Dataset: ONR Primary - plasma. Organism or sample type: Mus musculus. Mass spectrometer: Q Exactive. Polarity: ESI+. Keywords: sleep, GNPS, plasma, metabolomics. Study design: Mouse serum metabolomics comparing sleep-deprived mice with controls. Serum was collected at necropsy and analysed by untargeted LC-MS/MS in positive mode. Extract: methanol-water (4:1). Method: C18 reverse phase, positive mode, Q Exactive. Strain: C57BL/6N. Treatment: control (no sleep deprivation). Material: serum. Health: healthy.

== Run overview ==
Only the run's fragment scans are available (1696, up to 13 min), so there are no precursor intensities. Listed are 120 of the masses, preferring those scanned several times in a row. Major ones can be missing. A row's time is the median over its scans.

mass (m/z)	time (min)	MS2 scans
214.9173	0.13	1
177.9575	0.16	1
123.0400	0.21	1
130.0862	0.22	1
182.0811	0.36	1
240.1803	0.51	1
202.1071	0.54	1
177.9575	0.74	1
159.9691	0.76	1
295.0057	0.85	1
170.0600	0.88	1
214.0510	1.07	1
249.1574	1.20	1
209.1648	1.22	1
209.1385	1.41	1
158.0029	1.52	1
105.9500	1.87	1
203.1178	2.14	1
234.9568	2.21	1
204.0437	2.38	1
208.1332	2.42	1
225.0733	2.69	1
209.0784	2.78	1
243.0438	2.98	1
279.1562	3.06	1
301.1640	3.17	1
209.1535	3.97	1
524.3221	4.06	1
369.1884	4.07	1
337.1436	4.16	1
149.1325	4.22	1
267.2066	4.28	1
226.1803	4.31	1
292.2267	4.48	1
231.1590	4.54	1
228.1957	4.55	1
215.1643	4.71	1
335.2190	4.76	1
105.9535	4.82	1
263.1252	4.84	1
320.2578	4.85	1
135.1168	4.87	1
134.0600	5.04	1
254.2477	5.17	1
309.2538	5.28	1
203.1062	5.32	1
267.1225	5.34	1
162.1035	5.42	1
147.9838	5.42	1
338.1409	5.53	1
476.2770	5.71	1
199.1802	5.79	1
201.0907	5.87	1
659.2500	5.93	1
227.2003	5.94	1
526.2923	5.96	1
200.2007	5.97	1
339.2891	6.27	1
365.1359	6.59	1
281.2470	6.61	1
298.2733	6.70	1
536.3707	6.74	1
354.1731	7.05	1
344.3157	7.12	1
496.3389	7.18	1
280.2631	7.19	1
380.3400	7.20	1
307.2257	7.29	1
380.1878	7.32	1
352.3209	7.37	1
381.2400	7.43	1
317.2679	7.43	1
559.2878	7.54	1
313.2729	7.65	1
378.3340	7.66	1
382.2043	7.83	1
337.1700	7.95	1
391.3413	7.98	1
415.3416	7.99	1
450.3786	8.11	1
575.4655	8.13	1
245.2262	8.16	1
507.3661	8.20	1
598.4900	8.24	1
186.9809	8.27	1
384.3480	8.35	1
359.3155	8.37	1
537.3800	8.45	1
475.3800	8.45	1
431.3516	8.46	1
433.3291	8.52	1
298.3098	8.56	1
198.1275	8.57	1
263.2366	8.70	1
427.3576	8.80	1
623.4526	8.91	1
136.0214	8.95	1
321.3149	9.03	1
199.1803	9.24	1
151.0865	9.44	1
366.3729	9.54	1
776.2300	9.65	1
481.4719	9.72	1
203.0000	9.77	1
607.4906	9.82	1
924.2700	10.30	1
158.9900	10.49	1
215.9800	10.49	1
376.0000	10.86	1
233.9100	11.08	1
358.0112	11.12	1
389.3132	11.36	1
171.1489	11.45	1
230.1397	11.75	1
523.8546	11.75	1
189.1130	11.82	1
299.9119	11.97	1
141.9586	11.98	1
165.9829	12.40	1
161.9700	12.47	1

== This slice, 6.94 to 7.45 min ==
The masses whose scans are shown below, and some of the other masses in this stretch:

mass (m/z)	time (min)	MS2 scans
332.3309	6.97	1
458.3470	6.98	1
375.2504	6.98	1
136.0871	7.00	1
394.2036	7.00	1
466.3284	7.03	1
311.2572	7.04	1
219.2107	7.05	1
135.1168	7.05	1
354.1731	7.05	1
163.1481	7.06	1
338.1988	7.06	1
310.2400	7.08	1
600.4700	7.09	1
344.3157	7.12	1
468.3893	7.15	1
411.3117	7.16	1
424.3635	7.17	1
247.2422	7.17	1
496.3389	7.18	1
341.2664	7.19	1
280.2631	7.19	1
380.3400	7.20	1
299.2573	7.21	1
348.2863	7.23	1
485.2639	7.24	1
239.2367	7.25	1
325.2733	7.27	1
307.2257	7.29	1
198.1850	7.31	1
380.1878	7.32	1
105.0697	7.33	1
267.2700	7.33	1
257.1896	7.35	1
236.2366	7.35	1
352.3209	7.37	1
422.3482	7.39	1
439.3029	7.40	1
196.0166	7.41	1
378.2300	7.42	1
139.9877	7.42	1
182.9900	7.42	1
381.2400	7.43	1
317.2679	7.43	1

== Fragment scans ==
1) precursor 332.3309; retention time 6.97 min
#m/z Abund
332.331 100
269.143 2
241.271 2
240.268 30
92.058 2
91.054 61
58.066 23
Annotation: Ion formula C23H42N+; adduct and structure open. Likely class: Benzene and substituted derivatives.

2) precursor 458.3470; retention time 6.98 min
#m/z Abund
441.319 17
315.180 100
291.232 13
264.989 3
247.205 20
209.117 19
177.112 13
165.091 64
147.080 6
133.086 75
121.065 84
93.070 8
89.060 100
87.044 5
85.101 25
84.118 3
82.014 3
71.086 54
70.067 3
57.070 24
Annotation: Fragment formulas: 315.180 C16H27O6+, 165.091 C10H13O2+, 121.065 C8H9O+. Ion formula C25H48NO6+; adduct and structure open. Likely class: Benzene and substituted derivatives.

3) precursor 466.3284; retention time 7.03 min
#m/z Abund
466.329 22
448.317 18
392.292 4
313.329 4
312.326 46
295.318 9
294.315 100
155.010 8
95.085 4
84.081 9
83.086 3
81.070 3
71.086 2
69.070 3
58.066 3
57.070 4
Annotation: Ion C23H49NO6P+, likely [M+H]+ of C23H48NO6P; structure open.
Possible structures for C23H48NO6P [M+H]+ (probability):
- CCCCCCCCC=CCCCCCCCCNCCOP(=O)(O)OCC(O)CO (in silico), p=0.09
- not listed, p=0.91

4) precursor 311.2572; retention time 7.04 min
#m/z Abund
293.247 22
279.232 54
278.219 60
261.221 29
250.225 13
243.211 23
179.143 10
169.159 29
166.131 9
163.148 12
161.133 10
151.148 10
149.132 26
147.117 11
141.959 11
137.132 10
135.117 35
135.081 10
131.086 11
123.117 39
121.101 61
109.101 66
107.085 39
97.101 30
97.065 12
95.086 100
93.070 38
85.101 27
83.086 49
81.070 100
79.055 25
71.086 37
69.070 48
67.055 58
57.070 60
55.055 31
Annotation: Ion formula C19H35O3+; adduct and structure open.

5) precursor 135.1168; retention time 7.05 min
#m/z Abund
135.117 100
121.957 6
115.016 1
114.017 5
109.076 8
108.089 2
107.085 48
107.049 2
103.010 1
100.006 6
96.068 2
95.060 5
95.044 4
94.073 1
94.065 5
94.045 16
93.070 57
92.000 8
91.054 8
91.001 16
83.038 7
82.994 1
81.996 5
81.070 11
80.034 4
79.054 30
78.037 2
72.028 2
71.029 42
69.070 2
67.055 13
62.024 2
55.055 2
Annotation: Assigned ions: 107.085 C8H11+, 93.070 C7H9+, 79.054 C6H7+. Ion formula C10H15+; adduct and structure open.

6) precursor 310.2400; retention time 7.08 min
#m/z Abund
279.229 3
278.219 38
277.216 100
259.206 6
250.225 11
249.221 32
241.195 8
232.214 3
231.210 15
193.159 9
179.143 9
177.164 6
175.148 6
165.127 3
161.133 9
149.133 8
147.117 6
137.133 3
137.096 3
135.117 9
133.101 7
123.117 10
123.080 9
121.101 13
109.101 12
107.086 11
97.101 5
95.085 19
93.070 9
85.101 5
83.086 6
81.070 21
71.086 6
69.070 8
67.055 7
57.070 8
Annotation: Low-mass fragments fit 109.101 C8H13+, 107.086 C8H11+, 95.085 C7H11+, 93.070 C7H9+, 81.070 C6H9+. No formula scored well. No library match.

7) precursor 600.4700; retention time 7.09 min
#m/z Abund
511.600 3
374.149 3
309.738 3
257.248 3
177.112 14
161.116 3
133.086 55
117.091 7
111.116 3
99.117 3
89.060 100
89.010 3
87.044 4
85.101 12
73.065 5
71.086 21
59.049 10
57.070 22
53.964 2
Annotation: Neutral formula C30H62O10 ([M+NH4]+); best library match Polidocanol, SMILES CCCCCCCCCCCCOCCOCCOCCOCCOCCOCCOCCOCCOCCO. The spectrum does not place double bonds or branches.

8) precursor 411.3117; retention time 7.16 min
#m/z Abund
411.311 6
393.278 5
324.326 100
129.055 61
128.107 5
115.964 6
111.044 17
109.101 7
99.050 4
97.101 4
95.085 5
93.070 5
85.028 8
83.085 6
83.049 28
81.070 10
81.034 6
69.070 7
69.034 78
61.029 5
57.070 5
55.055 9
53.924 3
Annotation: Peaks explained: 129.055 C6H9O3+, 111.044 C6H7O2+, 83.049 C5H7O+, 81.070 C6H9+, 69.034 C4H5O+, 55.055 C4H7+. Ion formula C24H43O5+; adduct and structure open.

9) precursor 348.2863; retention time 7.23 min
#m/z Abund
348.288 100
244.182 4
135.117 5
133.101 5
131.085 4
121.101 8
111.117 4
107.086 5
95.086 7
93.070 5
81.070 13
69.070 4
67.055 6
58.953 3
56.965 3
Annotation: Ion formula C20H39NNaO2+; adduct and structure open. Another ion of the same compound would help confirm this.

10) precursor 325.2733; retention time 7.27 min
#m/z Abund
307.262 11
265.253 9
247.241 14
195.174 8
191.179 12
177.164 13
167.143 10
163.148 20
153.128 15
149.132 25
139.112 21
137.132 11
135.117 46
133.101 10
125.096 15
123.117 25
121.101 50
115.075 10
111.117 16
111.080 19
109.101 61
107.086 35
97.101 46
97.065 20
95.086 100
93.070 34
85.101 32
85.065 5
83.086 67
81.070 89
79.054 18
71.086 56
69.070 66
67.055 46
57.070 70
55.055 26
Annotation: Assigned ions: 95.086 C7H11+, 81.070 C6H9+. Ion formula C20H37O3+; adduct and structure open.

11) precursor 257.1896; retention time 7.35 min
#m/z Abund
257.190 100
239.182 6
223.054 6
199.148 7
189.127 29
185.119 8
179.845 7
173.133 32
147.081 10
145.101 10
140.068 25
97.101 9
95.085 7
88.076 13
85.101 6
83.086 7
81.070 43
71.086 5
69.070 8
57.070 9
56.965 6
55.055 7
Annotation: Ion formula C18H25O+; adduct and structure open.

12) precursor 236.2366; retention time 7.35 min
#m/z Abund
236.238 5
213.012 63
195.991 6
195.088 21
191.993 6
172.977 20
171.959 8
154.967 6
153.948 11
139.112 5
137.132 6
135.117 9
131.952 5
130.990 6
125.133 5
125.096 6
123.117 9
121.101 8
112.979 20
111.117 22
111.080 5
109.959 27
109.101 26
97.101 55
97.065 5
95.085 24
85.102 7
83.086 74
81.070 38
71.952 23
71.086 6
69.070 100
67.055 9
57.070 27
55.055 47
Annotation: Assigned ions: 97.101 C7H13+, 83.086 C6H11+, 81.070 C6H9+, 69.070 C5H9+, 57.070 C4H9+, 55.055 C4H7+. Tentative composition C16H30N+.

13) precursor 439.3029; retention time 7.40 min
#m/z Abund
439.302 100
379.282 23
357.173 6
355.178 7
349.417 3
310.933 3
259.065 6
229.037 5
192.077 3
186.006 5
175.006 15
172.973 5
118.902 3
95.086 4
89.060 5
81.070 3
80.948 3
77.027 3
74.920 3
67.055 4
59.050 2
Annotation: Neutral losses: C2H4O2 to 379.282. Peaks explained: 379.282 C21H40NaO4+, 95.086 C7H11+, 67.055 C5H7+. Ion C23H44NaO6+, likely [M+Na]+ of C23H44O6; structure open.

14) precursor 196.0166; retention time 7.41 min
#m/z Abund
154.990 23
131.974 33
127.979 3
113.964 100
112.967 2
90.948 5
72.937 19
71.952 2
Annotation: Reads as inorganic or metal-containing ion.

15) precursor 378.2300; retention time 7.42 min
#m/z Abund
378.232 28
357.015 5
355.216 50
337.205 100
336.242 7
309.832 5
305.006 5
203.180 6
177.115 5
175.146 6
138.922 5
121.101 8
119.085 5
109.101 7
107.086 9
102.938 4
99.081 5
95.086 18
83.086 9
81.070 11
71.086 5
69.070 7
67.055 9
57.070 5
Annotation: Low-mass fragments fit 107.086 C8H11+, 95.086 C7H11+, 83.086 C6H11+, 81.070 C6H9+, 67.055 C5H7+. No formula scored well. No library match.

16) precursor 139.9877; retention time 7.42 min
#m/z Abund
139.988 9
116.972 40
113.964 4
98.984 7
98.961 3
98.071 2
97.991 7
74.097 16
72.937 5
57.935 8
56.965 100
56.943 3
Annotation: Reads as inorganic or metal-containing ion.

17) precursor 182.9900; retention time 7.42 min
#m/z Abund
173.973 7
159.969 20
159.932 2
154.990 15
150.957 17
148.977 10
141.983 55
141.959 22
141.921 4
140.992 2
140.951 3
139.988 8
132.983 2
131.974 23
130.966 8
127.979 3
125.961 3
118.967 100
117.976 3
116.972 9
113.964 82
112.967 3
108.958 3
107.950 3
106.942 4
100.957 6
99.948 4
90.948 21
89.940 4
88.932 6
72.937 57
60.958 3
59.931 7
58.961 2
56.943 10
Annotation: Reads as inorganic or metal-containing ion.

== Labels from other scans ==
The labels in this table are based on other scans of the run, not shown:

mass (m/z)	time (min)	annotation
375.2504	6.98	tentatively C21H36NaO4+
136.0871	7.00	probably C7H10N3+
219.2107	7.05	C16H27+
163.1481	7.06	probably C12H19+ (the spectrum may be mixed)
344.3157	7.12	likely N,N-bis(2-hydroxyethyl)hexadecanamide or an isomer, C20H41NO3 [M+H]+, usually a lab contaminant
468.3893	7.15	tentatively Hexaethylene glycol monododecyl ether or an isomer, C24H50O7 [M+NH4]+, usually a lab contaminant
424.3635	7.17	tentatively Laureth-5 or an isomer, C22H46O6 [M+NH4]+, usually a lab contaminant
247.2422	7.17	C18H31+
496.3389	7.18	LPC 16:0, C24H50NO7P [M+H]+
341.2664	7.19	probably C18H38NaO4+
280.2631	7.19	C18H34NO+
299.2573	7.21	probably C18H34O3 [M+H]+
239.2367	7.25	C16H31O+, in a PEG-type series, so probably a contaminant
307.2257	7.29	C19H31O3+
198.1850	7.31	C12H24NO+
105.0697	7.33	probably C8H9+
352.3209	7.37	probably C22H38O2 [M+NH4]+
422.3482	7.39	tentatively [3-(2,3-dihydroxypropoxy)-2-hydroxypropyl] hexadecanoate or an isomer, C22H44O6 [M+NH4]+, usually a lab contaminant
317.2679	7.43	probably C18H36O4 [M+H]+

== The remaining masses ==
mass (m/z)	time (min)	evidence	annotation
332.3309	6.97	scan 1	C23H42N+
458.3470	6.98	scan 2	C25H48NO6+, in a PEG-type series, so probably a contaminant
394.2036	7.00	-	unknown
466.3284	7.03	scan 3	probably C23H48NO6P [M+H]+
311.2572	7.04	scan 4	C19H35O3+
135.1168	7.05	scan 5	C10H15+
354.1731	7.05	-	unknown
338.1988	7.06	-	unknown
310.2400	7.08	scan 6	unknown
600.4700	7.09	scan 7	putatively Polidocanol or an isomer, C30H62O10 [M+NH4]+, usually a lab contaminant
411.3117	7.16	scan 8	C24H43O5+
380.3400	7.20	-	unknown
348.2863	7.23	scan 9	probably C20H39NNaO2+
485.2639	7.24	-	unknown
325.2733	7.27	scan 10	C20H37O3+
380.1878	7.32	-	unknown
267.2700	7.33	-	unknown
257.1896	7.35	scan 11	C18H25O+
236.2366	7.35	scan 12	tentatively C16H30N+
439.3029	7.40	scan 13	probably C23H44O6 [M+Na]+
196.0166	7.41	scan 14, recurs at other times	probably an inorganic or metal-containing ion (perhaps background, or a peak's tail)
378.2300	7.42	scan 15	unknown
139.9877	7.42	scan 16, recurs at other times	probably an inorganic or metal-containing ion (perhaps background, or a peak's tail)
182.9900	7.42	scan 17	probably an inorganic or metal-containing ion
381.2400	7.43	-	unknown